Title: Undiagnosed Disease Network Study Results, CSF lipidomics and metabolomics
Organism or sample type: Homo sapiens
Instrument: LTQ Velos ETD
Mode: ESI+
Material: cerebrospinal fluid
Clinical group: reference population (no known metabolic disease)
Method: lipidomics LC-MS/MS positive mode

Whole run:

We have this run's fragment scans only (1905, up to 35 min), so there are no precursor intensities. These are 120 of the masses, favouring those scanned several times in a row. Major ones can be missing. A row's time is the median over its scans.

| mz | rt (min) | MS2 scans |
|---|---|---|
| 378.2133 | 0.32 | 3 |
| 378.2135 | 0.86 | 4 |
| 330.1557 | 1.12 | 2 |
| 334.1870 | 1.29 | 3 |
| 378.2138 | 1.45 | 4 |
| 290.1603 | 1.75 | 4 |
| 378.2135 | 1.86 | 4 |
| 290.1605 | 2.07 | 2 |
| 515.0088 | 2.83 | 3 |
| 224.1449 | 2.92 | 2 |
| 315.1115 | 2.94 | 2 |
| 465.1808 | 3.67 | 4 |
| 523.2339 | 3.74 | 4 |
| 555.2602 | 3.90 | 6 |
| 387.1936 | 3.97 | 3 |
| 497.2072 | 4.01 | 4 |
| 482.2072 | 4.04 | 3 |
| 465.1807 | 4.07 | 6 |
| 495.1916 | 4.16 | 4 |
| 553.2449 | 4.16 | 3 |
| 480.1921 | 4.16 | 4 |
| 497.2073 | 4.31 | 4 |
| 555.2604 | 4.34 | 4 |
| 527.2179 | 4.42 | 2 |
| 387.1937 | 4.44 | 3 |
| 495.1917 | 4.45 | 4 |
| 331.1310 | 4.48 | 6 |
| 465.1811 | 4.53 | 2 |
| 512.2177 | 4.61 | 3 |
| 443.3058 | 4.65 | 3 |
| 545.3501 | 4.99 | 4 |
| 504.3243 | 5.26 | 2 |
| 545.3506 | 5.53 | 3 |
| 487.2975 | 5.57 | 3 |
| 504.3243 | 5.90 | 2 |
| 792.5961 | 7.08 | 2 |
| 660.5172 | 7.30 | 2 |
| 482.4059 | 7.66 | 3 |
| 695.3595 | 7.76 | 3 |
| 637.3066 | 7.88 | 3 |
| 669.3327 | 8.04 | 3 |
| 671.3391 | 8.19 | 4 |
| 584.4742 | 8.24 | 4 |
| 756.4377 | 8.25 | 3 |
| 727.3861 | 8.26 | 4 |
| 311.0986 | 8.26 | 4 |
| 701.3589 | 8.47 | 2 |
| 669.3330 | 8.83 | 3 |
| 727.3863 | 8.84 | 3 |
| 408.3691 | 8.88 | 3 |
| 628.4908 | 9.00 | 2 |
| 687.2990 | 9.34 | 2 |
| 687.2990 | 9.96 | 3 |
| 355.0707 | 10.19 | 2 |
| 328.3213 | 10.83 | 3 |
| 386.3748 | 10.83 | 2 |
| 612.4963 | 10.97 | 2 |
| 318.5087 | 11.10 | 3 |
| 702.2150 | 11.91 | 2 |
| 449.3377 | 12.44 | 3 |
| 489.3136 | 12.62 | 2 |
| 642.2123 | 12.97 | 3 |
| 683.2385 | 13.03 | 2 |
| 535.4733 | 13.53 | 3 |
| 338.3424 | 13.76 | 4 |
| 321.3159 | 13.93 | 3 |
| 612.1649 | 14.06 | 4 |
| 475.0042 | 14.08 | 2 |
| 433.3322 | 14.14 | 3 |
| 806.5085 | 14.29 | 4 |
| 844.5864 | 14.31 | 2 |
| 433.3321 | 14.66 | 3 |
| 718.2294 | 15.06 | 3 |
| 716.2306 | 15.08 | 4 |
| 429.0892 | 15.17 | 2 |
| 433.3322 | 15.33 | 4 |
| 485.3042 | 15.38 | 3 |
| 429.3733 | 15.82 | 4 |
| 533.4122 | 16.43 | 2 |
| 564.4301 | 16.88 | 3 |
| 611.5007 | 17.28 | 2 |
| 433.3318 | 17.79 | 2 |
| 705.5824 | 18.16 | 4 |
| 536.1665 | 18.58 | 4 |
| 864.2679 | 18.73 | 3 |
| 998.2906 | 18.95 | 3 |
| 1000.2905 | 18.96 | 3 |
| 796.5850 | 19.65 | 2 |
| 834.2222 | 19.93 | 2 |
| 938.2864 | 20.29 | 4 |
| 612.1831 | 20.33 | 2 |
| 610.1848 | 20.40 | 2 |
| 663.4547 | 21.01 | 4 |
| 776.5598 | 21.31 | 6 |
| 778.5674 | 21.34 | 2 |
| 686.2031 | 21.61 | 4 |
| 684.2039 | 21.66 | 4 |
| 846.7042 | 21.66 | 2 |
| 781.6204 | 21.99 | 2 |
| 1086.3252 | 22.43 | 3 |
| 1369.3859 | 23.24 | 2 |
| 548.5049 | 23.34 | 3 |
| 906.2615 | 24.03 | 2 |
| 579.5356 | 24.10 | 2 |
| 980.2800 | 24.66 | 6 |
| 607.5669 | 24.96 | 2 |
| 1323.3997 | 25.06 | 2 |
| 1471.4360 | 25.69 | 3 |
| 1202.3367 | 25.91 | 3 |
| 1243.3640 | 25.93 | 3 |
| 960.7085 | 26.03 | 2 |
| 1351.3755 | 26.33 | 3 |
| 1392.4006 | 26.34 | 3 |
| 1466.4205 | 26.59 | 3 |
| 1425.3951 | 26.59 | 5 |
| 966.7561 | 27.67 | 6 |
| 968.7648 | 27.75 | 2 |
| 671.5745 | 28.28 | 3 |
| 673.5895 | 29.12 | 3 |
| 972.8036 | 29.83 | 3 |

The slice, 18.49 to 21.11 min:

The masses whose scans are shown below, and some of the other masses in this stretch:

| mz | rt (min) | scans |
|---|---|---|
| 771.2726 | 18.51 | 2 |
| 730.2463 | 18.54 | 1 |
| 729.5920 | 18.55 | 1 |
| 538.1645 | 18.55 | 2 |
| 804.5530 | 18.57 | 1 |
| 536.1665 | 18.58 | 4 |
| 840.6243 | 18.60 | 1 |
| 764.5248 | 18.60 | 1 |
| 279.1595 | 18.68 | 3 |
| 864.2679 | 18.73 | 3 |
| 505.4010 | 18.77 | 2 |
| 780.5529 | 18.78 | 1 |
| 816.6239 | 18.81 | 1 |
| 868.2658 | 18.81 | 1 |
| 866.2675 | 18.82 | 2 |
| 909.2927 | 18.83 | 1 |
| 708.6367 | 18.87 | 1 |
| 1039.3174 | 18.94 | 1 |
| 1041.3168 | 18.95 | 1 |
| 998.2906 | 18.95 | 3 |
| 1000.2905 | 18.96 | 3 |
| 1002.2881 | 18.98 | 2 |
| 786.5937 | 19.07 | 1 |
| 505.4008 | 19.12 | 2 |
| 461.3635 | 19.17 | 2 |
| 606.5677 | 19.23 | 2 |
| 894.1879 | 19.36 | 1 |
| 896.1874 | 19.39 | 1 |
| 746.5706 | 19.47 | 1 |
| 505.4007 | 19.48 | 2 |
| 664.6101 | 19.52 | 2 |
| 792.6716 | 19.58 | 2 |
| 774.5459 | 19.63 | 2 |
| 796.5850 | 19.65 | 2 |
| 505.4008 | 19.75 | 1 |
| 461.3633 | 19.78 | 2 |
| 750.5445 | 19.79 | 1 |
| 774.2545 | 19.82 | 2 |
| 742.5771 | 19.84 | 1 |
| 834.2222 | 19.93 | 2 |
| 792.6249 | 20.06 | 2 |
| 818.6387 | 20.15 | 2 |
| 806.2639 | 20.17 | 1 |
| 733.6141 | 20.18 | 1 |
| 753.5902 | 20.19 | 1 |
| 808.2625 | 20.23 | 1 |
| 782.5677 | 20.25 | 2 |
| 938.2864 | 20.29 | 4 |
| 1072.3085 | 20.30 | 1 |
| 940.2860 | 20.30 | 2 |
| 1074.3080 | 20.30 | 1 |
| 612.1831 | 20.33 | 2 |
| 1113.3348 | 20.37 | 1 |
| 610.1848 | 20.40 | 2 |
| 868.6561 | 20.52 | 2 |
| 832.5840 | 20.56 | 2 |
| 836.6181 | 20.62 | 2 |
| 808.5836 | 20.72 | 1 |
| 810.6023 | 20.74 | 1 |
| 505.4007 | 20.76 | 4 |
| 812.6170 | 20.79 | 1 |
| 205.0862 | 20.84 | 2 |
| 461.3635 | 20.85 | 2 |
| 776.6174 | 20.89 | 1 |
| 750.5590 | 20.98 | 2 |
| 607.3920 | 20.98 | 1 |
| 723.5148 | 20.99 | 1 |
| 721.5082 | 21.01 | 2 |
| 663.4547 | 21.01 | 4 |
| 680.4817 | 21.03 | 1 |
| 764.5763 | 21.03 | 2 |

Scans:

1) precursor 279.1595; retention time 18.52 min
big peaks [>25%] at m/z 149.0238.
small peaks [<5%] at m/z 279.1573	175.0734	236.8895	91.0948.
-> Likely formula C16H22O4 ([M+H]+, ion C16H23O4+). Class: Benzene and substituted derivatives.
Structure candidates for C16H22O4 [M+H]+, most likely first: Octyl hydrogen phthalate, CCCCCCCCOC(=O)c1ccccc1C(=O)O (0.28) | Diisobutyl phthalate, CC(C)COC(=O)c1ccccc1C(=O)OCC(C)C (0.05) | Dibutyl phthalate, CCCCOC(=O)c1ccccc1C(=O)OCCCC (0.05) | something else (0.62)
Peak assignments: 149.0238: C8H5O3+ | 279.1573: C16H23O4+ (precursor)

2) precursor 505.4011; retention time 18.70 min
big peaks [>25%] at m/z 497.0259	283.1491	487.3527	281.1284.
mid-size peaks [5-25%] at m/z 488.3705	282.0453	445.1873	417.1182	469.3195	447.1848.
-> Ion formula probably C30H53N2O4+. A better scan would help confirm this. Much of the strong signal is not assigned to this ion.

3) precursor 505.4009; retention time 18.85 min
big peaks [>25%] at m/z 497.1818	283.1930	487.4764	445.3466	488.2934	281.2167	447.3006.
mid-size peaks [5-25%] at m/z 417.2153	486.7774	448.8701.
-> Likely siloxane background ion. A better scan would help confirm this.

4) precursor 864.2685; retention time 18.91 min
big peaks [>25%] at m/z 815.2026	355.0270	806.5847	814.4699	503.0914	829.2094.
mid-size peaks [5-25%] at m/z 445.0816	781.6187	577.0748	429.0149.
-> Likely siloxane background ion. A better scan would help confirm this.

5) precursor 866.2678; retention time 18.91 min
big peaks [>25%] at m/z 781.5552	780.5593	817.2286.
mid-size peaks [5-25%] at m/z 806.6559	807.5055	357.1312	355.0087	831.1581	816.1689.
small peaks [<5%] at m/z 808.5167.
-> Likely siloxane background ion. A better scan would help confirm this.

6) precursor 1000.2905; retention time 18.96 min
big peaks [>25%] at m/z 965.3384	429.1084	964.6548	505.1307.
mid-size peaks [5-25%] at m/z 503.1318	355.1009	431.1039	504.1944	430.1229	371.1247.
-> Likely siloxane background ion. A better scan would help confirm this.

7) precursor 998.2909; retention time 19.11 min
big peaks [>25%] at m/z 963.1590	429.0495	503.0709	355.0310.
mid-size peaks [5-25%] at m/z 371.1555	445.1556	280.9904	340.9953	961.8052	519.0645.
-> Likely siloxane background ion. A better scan would help confirm this.

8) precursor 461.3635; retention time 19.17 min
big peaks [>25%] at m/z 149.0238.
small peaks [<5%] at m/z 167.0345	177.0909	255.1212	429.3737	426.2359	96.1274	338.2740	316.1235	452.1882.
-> Ion formula probably C29H49O4+. Class: Benzene and substituted derivatives.
Structure candidates for C29H48O4 [M+H]+, most likely first: 2-henicosoxycarbonylbenzoic acid, CCCCCCCCCCCCCCCCCCCCCOC(=O)c1ccccc1C(=O)O (0.25) | 1-O-decyl 2-O-undecyl benzene-1,2-dicarboxylate, CCCCCCCCCCCOC(=O)c1ccccc1C(=O)OCCCCCCCCCC (0.11) | 2-O-heptan-2-yl 1-O-tetradecyl benzene-1,2-dicarboxylate, CCCCCCCCCCCCCCOC(=O)c1ccccc1C(=O)OC(C)CCCCC (0.04) | 1-O-octyl 2-O-tridecyl benzene-1,2-dicarboxylate, CCCCCCCCCCCCCOC(=O)c1ccccc1C(=O)OCCCCCCCC (0.04) | something else (0.56)
Peak assignments: 149.0238: C8H5O3+

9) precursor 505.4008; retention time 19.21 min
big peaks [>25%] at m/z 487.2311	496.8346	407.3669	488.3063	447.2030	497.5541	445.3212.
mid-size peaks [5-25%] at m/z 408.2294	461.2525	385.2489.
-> Ion formula probably C30H53N2O4+. A better scan would help confirm this. Much of the strong signal is not assigned to this ion.

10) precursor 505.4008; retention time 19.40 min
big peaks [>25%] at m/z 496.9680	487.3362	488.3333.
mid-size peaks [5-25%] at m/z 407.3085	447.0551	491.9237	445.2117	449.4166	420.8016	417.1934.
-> Ion formula probably C30H53N2O4+. A better scan would help confirm this.

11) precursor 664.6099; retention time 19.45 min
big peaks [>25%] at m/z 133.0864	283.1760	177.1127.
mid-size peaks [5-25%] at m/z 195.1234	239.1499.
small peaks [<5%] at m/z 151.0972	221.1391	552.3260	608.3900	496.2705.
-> Ion formula probably C38H82NO7+.
Structure candidates for C38H78O7 [M+NH4]+, most likely first: CCCCCCCCCCCCCCCCCCCCCCCCCCOCCOCCOCCOCCOCCOCCO (in silico) (0.19) | something else (0.81)
Peak assignments: 195.1234: C8H19O5+ | 239.1499: C10H23O6+ | 283.1760: C12H27O7+

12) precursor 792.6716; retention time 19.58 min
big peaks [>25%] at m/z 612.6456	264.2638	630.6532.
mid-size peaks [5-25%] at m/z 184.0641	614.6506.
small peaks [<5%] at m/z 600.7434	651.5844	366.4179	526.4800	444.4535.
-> Likely the lipid HexCer 42:2;O2 (C48H91NO8, [M+H-H2O]+). A better scan would help confirm this.
Peak assignments: 612.6456: C43H82N+ | 630.6532: C43H84NO+

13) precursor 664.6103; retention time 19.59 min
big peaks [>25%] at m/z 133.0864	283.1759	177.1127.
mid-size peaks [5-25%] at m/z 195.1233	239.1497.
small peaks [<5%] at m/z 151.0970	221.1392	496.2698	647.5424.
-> Ion formula probably C38H82NO7+.
Structure candidates for C38H78O7 [M+NH4]+, most likely first: CCCCCCCCCCCCCCCCCCCCCCCCCCOCCOCCOCCOCCOCCOCCO (in silico) (0.19) | something else (0.81)
Peak assignments: 195.1233: C8H19O5+ | 239.1497: C10H23O6+ | 283.1759: C12H27O7+

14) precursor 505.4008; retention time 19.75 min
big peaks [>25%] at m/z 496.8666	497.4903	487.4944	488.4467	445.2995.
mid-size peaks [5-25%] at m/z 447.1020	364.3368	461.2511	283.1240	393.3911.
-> Ion formula probably C30H53N2O4+. A better scan would help confirm this. Much of the strong signal is not assigned to this ion.

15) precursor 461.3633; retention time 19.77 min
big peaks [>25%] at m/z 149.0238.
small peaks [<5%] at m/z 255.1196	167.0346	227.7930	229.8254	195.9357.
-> Likely formula C29H48O4 ([M+H]+, ion C29H49O4+). Class: Benzene and substituted derivatives.
Structure candidates for C29H48O4 [M+H]+, most likely first: 1-O-decyl 2-O-undecyl benzene-1,2-dicarboxylate, CCCCCCCCCCCOC(=O)c1ccccc1C(=O)OCCCCCCCCCC (0.23) | 2-henicosoxycarbonylbenzoic acid, CCCCCCCCCCCCCCCCCCCCCOC(=O)c1ccccc1C(=O)O (0.11) | something else (0.66)
Peak assignments: 149.0238: C8H5O3+

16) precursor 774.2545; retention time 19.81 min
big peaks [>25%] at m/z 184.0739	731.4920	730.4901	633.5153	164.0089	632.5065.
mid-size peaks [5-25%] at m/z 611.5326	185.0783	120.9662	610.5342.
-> Likely siloxane background ion. A better scan would help confirm this.

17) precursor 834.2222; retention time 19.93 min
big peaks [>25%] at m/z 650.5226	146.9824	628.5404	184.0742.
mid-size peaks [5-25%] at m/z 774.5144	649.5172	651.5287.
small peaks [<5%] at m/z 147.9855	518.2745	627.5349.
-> Likely siloxane background ion. A better scan would help confirm this.

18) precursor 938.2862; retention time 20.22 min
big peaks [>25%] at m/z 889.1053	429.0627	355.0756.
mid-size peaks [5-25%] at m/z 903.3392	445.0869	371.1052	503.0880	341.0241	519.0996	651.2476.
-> Likely siloxane background ion. A better scan would help confirm this.

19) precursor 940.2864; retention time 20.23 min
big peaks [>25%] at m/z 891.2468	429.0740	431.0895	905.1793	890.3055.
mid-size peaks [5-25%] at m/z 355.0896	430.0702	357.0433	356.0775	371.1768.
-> Likely siloxane background ion. A better scan would help confirm this.

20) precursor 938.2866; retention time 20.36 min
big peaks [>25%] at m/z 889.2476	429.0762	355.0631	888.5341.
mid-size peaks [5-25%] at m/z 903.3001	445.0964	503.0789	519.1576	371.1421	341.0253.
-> Likely siloxane background ion. A better scan would help confirm this.

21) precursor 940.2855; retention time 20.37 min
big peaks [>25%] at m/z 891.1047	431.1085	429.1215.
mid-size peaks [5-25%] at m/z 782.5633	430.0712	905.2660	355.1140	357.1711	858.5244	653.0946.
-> Likely siloxane background ion. A better scan would help confirm this.

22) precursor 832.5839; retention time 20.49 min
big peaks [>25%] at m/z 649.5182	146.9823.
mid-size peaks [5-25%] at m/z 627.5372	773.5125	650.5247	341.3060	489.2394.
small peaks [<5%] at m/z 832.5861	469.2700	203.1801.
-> Tentatively the lipid PC 38:4 (C46H84NO8P, [M+Na]+).
Peak assignments: 146.9823: C2H5NaO4P+ | 341.3060: C21H41O3+ | 489.2394: C25H39NaO6P+ | 773.5125: C43H75NaO8P+ (C3H9N lost) | 832.5861: C46H84NNaO8P+ (precursor)

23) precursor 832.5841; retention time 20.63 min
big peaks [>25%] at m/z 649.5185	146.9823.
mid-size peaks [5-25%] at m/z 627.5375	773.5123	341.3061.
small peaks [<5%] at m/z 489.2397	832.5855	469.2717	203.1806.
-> Tentatively the lipid PC 38:4 (C46H84NO8P, [M+Na]+).
Peak assignments: 146.9823: C2H5NaO4P+ | 341.3061: C21H41O3+ | 489.2397: C25H39NaO6P+ | 773.5123: C43H75NaO8P+ (C3H9N lost) | 832.5855: C46H84NNaO8P+ (precursor)

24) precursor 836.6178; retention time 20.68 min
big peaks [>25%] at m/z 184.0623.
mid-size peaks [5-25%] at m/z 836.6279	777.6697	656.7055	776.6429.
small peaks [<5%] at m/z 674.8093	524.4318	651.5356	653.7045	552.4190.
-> Tentatively the lipid PC 40:5 (C48H86NO8P, [M+H]+). A better scan would help confirm this.
Peak assignments: 184.0623: C8H10NO4+

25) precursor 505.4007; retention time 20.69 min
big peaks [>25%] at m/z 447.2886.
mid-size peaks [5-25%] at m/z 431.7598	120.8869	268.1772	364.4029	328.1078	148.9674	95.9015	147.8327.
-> Ion formula probably C30H53N2O4+. A better scan would help confirm this. Much of the strong signal is not assigned to this ion.

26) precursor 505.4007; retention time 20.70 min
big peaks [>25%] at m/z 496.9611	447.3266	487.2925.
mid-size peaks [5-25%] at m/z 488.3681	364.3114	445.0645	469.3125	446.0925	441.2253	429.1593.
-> Ion formula probably C30H53N2O4+. A better scan would help confirm this.

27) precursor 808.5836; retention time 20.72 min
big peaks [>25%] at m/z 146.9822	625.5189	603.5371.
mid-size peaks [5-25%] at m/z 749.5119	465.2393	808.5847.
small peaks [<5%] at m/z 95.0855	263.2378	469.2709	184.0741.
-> The ion is C44H84NNaO8P+. Class: Glycerophospholipids.
Peak assignments: 146.9822: C2H5NaO4P+ | 465.2393: C23H39NaO6P+ | 749.5119: C41H75NaO8P+ (C3H9N lost) | 808.5847: C44H84NNaO8P+ (precursor)

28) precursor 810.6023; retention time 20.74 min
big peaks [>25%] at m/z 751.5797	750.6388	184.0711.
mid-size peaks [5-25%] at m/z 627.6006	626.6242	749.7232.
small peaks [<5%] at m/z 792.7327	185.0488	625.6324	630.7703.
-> The ion is C46H85NO8P+. A better scan would help confirm this. Much of the strong signal is not assigned to this ion.

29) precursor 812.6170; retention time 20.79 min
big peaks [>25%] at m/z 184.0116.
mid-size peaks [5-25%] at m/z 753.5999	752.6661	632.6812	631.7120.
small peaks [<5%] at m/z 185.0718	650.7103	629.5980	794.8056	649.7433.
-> Likely formula C46H86NO8P ([M+H]+, ion C46H87NO8P+). Class: Glycerophospholipids. A better scan would help confirm this.

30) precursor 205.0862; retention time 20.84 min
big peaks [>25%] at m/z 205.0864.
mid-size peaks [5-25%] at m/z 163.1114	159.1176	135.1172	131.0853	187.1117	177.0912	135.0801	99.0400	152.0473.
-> Ion formula probably C12H13O3+. A better scan would help confirm this.

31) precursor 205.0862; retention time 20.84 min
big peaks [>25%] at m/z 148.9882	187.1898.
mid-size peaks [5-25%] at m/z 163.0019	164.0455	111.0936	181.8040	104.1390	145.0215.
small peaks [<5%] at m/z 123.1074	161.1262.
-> Ion formula probably C12H13O3+. A better scan would help confirm this. Much of the strong signal is not assigned to this ion.

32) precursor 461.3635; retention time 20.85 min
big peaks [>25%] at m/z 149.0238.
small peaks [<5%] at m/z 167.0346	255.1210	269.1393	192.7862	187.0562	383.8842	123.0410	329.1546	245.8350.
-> Likely formula C29H48O4 ([M+H]+, ion C29H49O4+). Class: Benzene and substituted derivatives.
Structure candidates for C29H48O4 [M+H]+, most likely first: 1-O-decyl 2-O-undecyl benzene-1,2-dicarboxylate, CCCCCCCCCCCOC(=O)c1ccccc1C(=O)OCCCCCCCCCC (0.16) | 2-henicosoxycarbonylbenzoic acid, CCCCCCCCCCCCCCCCCCCCCOC(=O)c1ccccc1C(=O)O (0.10) | 2-O-heptan-2-yl 1-O-tetradecyl benzene-1,2-dicarboxylate, CCCCCCCCCCCCCCOC(=O)c1ccccc1C(=O)OC(C)CCCCC (0.03) | something else (0.71)
Peak assignments: 149.0238: C8H5O3+

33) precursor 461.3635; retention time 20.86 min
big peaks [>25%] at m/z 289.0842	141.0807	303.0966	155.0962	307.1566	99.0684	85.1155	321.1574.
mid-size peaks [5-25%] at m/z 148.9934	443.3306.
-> The ion is C29H49O4+. A better scan would help confirm this. Much of the strong signal is not assigned to this ion.

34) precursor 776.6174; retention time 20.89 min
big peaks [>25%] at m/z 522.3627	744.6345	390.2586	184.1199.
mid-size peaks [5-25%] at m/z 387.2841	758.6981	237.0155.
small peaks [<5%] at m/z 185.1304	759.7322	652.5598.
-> The ion is C43H87NO8P+. A better scan would help confirm this. Much of the strong signal is not assigned to this ion.

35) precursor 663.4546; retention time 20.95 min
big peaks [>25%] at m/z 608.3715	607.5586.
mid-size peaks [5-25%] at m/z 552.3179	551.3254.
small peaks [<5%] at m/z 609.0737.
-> The ion is C42H64O4P+. A better scan would help confirm this. Much of the strong signal is not assigned to this ion.

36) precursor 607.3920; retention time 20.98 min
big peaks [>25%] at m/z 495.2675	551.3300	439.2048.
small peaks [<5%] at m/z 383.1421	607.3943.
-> Likely formula C38H55O4P ([M+H]+, ion C38H56O4P+). Class: Organic phosphoric acids and derivatives.
Structure candidates for C38H55O4P [M+H]+, most likely first: CC(C)(C)c1ccc(OP(=O)(Oc2ccc(C(C)(C)C)cc2C(C)(C)C)Oc2ccc(C(C)(C)C)cc2C(C)(C)C)cc1 (in silico) (0.16) | (2-tert-butylphenyl) bis(2,4-ditert-butylphenyl) phosphate, CC(C)(C)c1ccc(OP(=O)(Oc2ccccc2C(C)(C)C)Oc2ccc(C(C)(C)C)cc2C(C)(C)C)c(C(C)(C)C)c1 (0.04) | something else (0.80)
Peak assignments: 439.2048: C26H32O4P+ | 495.2675: C30H40O4P+ | 551.3300: C34H48O4P+ (C4H8 lost) | 607.3943: C38H56O4P+ (precursor)

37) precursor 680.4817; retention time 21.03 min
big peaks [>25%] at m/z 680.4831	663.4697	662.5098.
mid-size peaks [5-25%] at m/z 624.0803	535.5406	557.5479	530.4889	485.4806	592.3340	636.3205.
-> Ion formula probably C42H67NO4P+. Another ion of the same compound would help confirm this. Much of the strong signal is not assigned to this ion.

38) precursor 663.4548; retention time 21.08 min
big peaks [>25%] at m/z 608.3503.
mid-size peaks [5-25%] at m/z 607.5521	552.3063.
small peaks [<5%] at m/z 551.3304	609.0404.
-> The ion is C42H64O4P+. A better scan would help confirm this. Much of the strong signal is not assigned to this ion.

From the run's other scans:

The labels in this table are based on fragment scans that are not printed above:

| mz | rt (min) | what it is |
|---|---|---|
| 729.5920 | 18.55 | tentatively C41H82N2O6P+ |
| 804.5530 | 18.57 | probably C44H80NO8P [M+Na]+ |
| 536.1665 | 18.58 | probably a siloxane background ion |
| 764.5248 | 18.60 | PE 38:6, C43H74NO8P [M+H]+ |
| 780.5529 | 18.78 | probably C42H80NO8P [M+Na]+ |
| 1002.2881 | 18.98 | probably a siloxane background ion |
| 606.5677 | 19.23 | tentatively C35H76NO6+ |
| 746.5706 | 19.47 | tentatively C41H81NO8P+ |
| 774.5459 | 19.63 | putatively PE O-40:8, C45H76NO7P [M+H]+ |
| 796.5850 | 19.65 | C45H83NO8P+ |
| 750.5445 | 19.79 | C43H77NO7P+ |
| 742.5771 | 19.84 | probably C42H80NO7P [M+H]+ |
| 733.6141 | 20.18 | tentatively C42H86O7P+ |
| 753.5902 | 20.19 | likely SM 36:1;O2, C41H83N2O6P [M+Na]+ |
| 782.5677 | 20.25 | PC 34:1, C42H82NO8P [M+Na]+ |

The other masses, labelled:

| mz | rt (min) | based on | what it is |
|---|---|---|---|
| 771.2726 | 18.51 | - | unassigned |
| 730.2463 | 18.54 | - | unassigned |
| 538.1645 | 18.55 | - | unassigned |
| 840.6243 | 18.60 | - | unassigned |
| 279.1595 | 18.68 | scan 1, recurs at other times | probably C16H22O4 [M+H]+ (perhaps background, or a peak's tail) |
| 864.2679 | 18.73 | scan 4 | probably a siloxane background ion |
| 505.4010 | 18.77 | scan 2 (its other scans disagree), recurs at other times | tentatively C30H53N2O4+ (the spectrum may be mixed) (perhaps background, or a peak's tail) |
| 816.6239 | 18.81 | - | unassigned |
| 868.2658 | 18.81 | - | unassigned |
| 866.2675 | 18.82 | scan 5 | probably a siloxane background ion |
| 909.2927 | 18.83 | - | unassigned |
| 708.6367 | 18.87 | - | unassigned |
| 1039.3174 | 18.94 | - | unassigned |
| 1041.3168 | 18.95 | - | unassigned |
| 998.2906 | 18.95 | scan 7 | probably a siloxane background ion |
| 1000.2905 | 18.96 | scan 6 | probably a siloxane background ion |
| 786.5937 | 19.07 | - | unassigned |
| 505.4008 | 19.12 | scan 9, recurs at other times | tentatively C30H53N2O4+ (the spectrum may be mixed) (perhaps background, or a peak's tail) |
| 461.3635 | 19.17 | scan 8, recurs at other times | tentatively C29H49O4+ (perhaps background, or a peak's tail) |
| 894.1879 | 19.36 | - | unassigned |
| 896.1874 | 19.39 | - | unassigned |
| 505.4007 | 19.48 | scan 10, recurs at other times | tentatively C30H53N2O4+ (perhaps background, or a peak's tail) |
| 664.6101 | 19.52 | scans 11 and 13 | tentatively C38H82NO7+ |
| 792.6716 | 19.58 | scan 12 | likely HexCer 42:2;O2, C48H91NO8 [M+H-H2O]+ |
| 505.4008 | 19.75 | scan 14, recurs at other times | tentatively C30H53N2O4+ (the spectrum may be mixed) (perhaps background, or a peak's tail) |
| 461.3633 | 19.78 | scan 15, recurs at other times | probably C29H48O4 [M+H]+ (perhaps background, or a peak's tail) |
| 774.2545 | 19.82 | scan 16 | probably a siloxane background ion |
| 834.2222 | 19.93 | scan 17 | probably a siloxane background ion |
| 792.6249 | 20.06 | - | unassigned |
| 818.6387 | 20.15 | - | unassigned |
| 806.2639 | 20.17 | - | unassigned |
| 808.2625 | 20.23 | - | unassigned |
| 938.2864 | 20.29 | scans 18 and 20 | probably a siloxane background ion |
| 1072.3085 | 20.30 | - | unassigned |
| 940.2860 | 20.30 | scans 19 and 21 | probably a siloxane background ion |
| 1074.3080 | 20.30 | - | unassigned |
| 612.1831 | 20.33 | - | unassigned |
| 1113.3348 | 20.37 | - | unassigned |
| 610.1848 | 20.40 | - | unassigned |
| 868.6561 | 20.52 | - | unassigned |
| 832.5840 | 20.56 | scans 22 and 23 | tentatively PC 38:4, C46H84NO8P [M+Na]+ |
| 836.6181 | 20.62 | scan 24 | tentatively PC 40:5, C48H86NO8P [M+H]+ |
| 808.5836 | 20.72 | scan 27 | C44H84NNaO8P+ |
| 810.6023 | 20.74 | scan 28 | probably C46H85NO8P+ (the spectrum may be mixed) |
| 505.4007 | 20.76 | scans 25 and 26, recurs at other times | tentatively C30H53N2O4+ (the spectrum may be mixed) (perhaps background, or a peak's tail) |
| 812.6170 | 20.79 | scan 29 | probably C46H86NO8P [M+H]+ |
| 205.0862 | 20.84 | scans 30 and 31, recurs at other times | tentatively C12H13O3+ (perhaps background, or a peak's tail) |
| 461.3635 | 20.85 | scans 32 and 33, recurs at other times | probably C29H48O4 [M+H]+ (perhaps background, or a peak's tail) |
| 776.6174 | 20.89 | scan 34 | probably C43H87NO8P+ (the spectrum may be mixed) |
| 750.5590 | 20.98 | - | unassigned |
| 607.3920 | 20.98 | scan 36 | probably C38H55O4P [M+H]+ |
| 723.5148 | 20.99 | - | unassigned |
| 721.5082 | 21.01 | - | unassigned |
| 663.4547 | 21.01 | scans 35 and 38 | probably C42H64O4P+ (the spectrum may be mixed) |
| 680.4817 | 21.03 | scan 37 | tentatively C42H67NO4P+ (the spectrum may be mixed) |
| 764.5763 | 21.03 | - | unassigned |